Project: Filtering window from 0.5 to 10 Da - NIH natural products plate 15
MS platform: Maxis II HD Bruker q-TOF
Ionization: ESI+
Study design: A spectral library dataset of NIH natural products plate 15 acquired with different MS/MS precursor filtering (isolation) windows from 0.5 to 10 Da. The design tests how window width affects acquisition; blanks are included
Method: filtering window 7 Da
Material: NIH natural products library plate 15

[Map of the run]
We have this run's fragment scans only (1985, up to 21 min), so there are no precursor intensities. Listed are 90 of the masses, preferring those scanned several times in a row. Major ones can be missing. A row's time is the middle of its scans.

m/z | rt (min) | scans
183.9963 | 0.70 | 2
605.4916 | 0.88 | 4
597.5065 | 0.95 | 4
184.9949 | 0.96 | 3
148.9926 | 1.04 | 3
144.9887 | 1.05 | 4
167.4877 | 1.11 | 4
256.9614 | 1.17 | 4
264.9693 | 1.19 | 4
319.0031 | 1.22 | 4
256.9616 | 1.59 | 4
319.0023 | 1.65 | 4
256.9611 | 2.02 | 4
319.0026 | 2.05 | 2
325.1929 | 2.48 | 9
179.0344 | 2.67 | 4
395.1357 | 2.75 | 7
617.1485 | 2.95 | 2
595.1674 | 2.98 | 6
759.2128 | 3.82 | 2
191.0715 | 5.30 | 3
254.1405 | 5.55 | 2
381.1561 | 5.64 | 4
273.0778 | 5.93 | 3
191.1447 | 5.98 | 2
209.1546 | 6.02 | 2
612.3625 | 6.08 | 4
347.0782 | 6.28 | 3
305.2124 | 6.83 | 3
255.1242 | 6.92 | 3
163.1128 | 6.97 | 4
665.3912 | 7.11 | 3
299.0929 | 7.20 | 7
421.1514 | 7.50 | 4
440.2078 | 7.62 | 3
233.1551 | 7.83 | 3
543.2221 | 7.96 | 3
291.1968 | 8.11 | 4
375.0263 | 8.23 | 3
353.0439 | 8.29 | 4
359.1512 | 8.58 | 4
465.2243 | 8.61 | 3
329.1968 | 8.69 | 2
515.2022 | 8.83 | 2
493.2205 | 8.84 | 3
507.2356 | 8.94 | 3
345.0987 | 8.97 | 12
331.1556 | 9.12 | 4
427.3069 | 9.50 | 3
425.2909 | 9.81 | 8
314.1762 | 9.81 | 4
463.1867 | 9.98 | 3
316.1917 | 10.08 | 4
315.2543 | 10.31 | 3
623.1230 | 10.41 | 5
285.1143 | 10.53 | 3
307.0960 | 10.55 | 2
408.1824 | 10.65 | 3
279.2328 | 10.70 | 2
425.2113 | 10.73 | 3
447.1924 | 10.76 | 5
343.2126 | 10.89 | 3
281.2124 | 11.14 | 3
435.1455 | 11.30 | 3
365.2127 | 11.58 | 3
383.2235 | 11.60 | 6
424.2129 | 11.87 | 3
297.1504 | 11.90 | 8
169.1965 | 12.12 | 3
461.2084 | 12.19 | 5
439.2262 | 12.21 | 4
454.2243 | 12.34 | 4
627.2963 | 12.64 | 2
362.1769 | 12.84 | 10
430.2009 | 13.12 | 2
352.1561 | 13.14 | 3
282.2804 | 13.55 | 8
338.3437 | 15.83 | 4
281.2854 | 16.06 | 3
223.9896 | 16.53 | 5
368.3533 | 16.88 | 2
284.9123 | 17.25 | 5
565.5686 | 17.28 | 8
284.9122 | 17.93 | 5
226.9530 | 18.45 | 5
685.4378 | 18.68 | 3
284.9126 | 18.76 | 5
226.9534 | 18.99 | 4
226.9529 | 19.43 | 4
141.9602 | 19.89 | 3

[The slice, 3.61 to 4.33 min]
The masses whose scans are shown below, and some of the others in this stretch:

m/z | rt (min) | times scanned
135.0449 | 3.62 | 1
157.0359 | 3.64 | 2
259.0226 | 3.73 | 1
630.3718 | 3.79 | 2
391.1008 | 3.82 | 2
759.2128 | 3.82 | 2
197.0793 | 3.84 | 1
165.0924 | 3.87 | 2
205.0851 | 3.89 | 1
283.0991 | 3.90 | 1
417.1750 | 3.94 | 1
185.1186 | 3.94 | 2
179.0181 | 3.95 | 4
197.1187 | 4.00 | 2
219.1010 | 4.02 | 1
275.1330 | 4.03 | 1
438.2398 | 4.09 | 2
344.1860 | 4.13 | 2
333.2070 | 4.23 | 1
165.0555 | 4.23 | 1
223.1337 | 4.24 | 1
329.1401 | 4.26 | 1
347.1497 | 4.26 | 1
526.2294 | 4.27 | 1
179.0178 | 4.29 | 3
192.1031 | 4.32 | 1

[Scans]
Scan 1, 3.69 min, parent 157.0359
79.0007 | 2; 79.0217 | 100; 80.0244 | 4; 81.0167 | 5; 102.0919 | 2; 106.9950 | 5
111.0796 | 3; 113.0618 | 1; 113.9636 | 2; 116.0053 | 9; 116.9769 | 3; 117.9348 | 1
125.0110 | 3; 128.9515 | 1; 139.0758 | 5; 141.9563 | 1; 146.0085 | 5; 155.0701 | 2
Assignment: Ion formula C4H13O2S2+; adduct and structure open. Confidence 0.97.
Assigned peaks:
  79.0217 C2H7OS+

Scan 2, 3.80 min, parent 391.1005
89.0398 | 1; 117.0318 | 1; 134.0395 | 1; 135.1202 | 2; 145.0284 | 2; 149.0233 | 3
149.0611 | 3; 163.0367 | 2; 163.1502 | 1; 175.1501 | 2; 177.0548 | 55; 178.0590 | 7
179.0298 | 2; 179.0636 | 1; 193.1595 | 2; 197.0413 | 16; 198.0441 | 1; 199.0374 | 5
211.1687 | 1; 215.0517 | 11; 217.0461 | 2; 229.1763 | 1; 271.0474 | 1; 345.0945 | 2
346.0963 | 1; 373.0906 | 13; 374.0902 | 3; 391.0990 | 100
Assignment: Ion formula C17H20NaO9+; adduct and structure open. Confidence 0.92.
Assigned peaks:
  391.0990 precursor
  373.0906 C17H18NaO8+
  199.0374 C10H8NaO3+
  197.0413 C7H10NaO5+
  177.0548 C10H9O3+
  163.0367 C7H8NaO3+
  149.0611 C9H9O2+
  149.0233 C8H5O3+

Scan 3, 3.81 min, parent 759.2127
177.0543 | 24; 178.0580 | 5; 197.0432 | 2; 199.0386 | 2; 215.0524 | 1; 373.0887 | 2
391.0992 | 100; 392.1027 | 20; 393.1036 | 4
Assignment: Ion formula C34H40NaO18+; adduct and structure open. Confidence 0.97.
Assigned peaks:
  177.0543 C10H9O3+

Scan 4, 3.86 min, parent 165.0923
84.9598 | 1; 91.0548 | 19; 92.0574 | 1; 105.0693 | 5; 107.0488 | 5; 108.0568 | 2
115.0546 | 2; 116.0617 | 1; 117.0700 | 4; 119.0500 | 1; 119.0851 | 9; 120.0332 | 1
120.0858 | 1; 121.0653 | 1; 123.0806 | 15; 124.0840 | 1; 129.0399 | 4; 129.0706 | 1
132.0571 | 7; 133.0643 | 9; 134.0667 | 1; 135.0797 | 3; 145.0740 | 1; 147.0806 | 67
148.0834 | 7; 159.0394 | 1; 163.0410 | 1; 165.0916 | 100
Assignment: Likely formula C10H12O2 ([M+H]+, ion C10H13O2+). Confidence 0.98.
Structure candidates for C10H12O2 [M+H]+, most likely first:
  1-(2-methoxy-6-methylphenyl)ethanone, COc1cccc(C)c1C(C)=O (0.15)
  1-(2-methoxy-3-methylphenyl)ethanone, COc1c(C)cccc1C(C)=O (0.08)
  1-(2-methoxy-4-methylphenyl)ethanone, COc1cc(C)ccc1C(C)=O (0.03)
  something else (0.74)
Assigned peaks:
  165.0916 precursor
  147.0806 C10H11O+
  133.0643 C9H9O+
  132.0571 C9H8O+•
  123.0806 C8H11O+
  119.0851 C9H11+
  117.0700 C9H9+
  107.0488 C7H7O+
  105.0693 C8H9+
  91.0548 C7H7+

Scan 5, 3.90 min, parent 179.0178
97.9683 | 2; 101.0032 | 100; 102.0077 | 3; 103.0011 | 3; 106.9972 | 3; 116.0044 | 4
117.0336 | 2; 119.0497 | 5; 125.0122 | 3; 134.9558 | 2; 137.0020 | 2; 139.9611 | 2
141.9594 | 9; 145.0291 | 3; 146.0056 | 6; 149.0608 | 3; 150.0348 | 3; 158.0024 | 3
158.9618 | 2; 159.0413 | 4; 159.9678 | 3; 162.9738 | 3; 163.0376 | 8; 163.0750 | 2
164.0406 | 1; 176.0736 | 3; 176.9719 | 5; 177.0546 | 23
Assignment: Ion formula C4H12NaO2S2+; adduct and structure open. A better scan would help confirm this. Confidence 0.91.
Assigned peaks:
  101.0032 C2H6NaOS+

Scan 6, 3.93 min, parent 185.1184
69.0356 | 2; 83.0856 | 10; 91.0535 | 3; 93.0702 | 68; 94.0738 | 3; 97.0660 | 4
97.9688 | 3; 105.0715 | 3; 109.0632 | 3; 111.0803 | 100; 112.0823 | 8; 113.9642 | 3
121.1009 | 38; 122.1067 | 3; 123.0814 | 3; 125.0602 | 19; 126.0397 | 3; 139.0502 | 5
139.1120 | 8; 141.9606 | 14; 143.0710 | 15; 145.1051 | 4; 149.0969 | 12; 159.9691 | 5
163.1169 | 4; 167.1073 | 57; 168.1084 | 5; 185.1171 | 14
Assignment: Ion formula C10H17O3+; adduct and structure open. Confidence 0.92.
Assigned peaks:
  185.1171 precursor
  167.1073 C10H15O2+
  149.0969 C10H13O+
  143.0710 C7H11O3+
  139.1120 C9H15O+
  125.0602 C7H9O2+
  121.1009 C9H13+
  111.0803 C7H11O+
  93.0702 C7H9+
  83.0856 C6H11+

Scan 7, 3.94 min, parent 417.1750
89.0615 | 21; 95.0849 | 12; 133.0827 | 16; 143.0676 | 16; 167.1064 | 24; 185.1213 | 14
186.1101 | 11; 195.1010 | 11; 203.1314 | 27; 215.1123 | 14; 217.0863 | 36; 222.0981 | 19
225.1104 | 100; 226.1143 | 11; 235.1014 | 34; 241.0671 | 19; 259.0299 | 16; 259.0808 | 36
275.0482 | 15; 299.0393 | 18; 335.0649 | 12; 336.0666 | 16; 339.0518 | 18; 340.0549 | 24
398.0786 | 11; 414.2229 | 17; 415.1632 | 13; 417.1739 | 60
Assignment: No annotation.

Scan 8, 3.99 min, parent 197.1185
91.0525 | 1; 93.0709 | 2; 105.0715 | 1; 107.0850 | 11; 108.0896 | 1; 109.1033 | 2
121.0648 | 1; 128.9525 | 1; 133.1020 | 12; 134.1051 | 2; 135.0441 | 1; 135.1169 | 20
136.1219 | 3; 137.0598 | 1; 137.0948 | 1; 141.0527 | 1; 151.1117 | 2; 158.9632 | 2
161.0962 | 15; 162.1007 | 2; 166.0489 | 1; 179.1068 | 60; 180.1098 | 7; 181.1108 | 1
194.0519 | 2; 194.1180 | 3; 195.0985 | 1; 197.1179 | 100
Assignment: [M+H]+, C11H16O3, CC1(C)CC(O)CC2(C)OC(=O)C=C12, Loliolide [level 2].
Assigned peaks:
  197.1179 precursor
  179.1068 C11H15O2+
  161.0962 C11H13O+
  151.1117 C10H15O+
  137.0598 C8H9O2+
  135.1169 C10H15+
  133.1020 C10H13+
  121.0648 C8H9O+
  107.0850 C8H11+
  93.0709 C7H9+

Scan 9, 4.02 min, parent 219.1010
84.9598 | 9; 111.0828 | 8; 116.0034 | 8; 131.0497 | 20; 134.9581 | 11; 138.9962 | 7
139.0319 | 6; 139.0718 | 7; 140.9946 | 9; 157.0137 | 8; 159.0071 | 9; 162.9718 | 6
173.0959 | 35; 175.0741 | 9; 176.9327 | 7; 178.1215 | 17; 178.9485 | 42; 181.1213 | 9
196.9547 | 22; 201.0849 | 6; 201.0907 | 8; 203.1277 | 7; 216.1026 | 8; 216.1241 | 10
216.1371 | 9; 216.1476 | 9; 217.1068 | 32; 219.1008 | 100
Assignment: Elutes with scan 8, and the two masses fit one molecule, C11H16O3, as [M+H]+ there and [M+Na]+ here. Going by this scan only: Ion formula probably C13H15O3+. A better scan would help confirm this.

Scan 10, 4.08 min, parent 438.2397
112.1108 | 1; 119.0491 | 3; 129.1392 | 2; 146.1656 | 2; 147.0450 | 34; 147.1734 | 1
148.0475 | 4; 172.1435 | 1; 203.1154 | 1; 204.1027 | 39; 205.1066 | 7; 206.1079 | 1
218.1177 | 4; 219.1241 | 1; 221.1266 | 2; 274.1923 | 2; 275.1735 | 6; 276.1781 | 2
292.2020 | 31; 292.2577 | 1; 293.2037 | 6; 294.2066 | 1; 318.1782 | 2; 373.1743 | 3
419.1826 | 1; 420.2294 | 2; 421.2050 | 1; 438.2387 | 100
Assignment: Dicoumaroyl Spermidine, C25H31N3O4, [M+H]+, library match (level 2). SMILES O=C(C=Cc1ccc(O)cc1)NCCCCNCCCNC(=O)C=Cc1ccc(O)cc1.
Assigned peaks:
  438.2387 precursor
  292.2020 C16H26N3O2+
  274.1923 C16H24N3O+
  204.1027 C12H14NO2+
  147.0450 C9H7O2+ coumaroyl acylium
  146.1656 C7H20N3+
  129.1392 C7H17N2+
  119.0491 C8H7O+

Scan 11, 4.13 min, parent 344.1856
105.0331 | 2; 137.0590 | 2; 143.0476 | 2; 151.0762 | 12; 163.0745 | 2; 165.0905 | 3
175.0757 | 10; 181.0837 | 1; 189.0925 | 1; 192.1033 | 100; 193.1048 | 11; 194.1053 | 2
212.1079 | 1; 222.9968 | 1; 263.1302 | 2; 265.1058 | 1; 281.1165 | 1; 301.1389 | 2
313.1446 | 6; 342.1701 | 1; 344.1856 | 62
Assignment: Ion formula C20H26NO4+; adduct and structure open. Confidence 1.00.
Assigned peaks:
  344.1856 precursor
  313.1446 C19H21O4+
  192.1033 C11H14NO2+
  175.0757 C11H11O2+
  151.0762 C9H11O2+

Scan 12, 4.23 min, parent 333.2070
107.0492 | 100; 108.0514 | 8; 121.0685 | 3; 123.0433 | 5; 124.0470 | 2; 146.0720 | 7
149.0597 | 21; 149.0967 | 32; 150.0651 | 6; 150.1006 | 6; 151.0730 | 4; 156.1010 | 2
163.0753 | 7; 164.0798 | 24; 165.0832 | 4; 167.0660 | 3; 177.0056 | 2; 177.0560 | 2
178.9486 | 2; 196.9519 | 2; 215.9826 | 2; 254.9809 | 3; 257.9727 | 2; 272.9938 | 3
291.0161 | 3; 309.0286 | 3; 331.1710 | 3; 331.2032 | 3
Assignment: Ion formula C20H29O4+; adduct and structure open. Confidence 0.97.
Assigned peaks:
  163.0753 C10H11O2+
  149.0967 C10H13O+
  149.0597 C9H9O2+
  123.0433 C7H7O2+
  107.0492 C7H7O+

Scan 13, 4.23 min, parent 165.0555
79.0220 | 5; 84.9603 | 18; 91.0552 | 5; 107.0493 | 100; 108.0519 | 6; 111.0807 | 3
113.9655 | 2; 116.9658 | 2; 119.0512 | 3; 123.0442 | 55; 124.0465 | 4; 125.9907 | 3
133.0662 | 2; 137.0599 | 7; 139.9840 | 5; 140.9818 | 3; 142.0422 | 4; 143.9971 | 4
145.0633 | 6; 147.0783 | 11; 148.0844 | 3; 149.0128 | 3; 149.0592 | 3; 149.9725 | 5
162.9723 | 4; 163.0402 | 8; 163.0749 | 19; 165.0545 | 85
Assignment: Ion formula probably C9H9O3+. Confidence 0.89.
Assigned peaks:
  165.0545 precursor
  137.0599 C8H9O2+
  123.0442 C7H7O2+
  107.0493 C7H7O+
  91.0552 C7H7+

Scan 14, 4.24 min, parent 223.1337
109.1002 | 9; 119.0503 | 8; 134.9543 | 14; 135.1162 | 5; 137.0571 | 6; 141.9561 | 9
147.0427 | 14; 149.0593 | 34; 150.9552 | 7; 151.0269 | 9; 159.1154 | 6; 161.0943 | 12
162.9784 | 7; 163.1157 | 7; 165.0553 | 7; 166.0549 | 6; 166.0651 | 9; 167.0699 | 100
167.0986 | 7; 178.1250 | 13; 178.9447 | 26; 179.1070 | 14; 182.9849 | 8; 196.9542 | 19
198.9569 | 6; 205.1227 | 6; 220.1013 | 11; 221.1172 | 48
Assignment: Ion formula C13H19O3+; adduct and structure open.

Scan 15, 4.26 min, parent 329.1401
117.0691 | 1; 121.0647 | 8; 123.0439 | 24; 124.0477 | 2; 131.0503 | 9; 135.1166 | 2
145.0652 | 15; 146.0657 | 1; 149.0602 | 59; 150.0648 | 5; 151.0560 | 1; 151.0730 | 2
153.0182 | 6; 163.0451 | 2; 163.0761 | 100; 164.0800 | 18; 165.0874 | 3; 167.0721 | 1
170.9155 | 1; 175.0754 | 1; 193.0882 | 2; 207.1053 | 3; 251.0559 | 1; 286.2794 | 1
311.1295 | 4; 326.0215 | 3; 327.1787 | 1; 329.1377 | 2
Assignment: Ion formula C19H21O5+; adduct and structure open. Confidence 1.00.
Structure candidates, most likely first:
  1,7-bis(3,4-dihydroxyphenyl)-6-hydroxyheptan-3-one, O=C(CCc1ccc(O)c(O)c1)CCC(O)Cc1ccc(O)c(O)c1 as [M+H-H2O]+ (0.29)
  Hirsutanonol, O=C(CCc1ccc(O)c(O)c1)CC(O)CCc1ccc(O)c(O)c1 as [M+H-H2O]+ (0.10)
  hirsutanone, O=C(C=CCCc1ccc(O)c(O)c1)CCc1ccc(O)c(O)c1 as [M+H]+ (0.05)
  something else (0.56)
Assigned peaks:
  329.1377 precursor
  163.0761 C10H11O2+
  153.0182 C7H5O4+
  149.0602 C9H9O2+
  145.0652 C10H9O+
  131.0503 C9H7O+
  123.0439 C7H7O2+
  121.0647 C8H9O+

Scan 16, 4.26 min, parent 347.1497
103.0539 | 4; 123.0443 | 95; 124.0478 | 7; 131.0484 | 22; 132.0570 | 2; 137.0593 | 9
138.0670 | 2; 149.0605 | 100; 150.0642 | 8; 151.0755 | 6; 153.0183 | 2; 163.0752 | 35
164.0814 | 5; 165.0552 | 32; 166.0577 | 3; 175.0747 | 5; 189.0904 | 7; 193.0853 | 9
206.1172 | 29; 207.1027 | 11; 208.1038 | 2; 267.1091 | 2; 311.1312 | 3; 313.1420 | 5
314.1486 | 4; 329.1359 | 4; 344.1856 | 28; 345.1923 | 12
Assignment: Tentatively Hirsutanonol, O=C(CCc1ccc(O)c(O)c1)CC(O)CCc1ccc(O)c(O)c1 or a related isomer (C19H22O6, [M+H]+). Confidence 0.51. Likely class: Diarylheptanoids.
Structure candidates for C19H22O6 [M+H]+, most likely first:
  Hirsutanonol, O=C(CCc1ccc(O)c(O)c1)CC(O)CCc1ccc(O)c(O)c1 (0.23)
  1,7-bis(3,4-dihydroxyphenyl)-6-hydroxyheptan-3-one, O=C(CCc1ccc(O)c(O)c1)CCC(O)Cc1ccc(O)c(O)c1 (0.21)
  something else (0.56)
Assigned peaks:
  207.1027 C12H15O3+
  193.0853 C11H13O3+
  189.0904 C12H13O2+
  175.0747 C11H11O2+
  165.0552 C9H9O3+
  163.0752 C10H11O2+
  151.0755 C9H11O2+
  149.0605 C9H9O2+
  137.0593 C8H9O2+
  123.0443 C7H7O2+

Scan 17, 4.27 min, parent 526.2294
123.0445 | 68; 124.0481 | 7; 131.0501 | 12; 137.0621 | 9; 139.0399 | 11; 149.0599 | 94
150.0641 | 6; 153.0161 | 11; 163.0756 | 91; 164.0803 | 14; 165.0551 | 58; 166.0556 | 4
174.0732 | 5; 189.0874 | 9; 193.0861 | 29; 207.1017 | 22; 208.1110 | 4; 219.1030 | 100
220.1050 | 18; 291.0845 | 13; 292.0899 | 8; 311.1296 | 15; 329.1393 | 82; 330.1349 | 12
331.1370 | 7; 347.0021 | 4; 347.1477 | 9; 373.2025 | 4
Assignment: Tentatively Hirsutanonol5-O-glucoside, O=C(CCc1ccc(O)c(O)c1)CC(CCc1ccc(O)c(O)c1)OC1OC(CO)C(O)C(O)C1O or a related isomer (C25H32O11, [M+NH4]+). Confidence 0.66.
Structure candidates for C25H32O11 [M+NH4]+, most likely first:
  Hirsutanonol5-O-glucoside, O=C(CCc1ccc(O)c(O)c1)CC(CCc1ccc(O)c(O)c1)OC1OC(CO)C(O)C(O)C1O (0.27)
  something else (0.73)
Assigned peaks:
  347.1477 C19H23O6+
  330.1349 C18H20NO5+
  329.1393 C19H21O5+
  292.0899 C7H18NO11+
  219.1030 C13H15O3+
  207.1017 C12H15O3+
  193.0861 C11H13O3+
  165.0551 C9H9O3+
  163.0756 C10H11O2+
  149.0599 C9H9O2+
  139.0399 C7H7O3+
  131.0501 C9H7O+
  123.0445 C7H7O2+

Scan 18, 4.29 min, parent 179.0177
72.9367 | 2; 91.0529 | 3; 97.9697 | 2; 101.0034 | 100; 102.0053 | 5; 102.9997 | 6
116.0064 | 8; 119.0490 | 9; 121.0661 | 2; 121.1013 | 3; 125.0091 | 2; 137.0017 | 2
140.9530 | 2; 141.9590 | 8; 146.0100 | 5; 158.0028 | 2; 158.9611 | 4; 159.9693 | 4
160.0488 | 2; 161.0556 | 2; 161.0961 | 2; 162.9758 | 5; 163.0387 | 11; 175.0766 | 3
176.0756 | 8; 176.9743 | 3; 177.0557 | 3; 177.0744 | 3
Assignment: Ion formula C4H12NaO2S2+; adduct and structure open. A better scan would help confirm this. Confidence 0.91.
Assigned peaks:
  101.0034 C2H6NaOS+

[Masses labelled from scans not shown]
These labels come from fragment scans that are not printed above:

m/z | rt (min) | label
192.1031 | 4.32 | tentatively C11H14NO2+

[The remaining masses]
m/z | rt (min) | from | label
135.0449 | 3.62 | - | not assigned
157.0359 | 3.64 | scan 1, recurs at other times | C4H13O2S2+ (perhaps background, or a peak's tail)
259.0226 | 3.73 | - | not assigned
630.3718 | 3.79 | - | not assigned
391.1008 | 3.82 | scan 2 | C17H20NaO9+
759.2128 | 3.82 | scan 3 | C34H40NaO18+
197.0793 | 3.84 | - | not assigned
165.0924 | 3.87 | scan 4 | probably C10H12O2 [M+H]+
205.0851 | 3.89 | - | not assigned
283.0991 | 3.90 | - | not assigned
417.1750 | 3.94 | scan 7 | not assigned
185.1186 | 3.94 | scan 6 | C10H17O3+
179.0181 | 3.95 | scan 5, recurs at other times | probably C4H12NaO2S2+ (perhaps background, or a peak's tail)
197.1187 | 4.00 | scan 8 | putatively Loliolide, C11H16O3 [M+H]+
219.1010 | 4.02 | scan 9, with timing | tentatively C13H15O3+, though it may just be [M+Na]+ of the molecule that gives 197.1187 (putatively Loliolide)
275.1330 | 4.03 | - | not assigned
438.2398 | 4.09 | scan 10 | putatively Dicoumaroyl Spermidine, C25H31N3O4 [M+H]+
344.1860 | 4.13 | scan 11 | C20H26NO4+
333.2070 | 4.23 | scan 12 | C20H29O4+
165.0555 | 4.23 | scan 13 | tentatively C9H9O3+
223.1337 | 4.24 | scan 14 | probably C13H19O3+
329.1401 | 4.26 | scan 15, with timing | probably [M+H-H2O]+ of the molecule that gives 347.1497 (tentatively Hirsutanonol or an isomer)
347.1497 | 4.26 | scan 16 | tentatively Hirsutanonol or an isomer, C19H22O6 [M+H]+
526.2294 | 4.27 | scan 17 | tentatively Hirsutanonol5-O-glucoside or an isomer, C25H32O11 [M+NH4]+
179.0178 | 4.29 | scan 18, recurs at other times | probably C4H12NaO2S2+ (perhaps background, or a peak's tail)

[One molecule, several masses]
- At 4.26 min, 2 masses probably come from one molecule, tentatively Hirsutanonol or an isomer (C19H22O6): 347.1497 [M+H]+ and 329.1401 [M+H-H2O]+.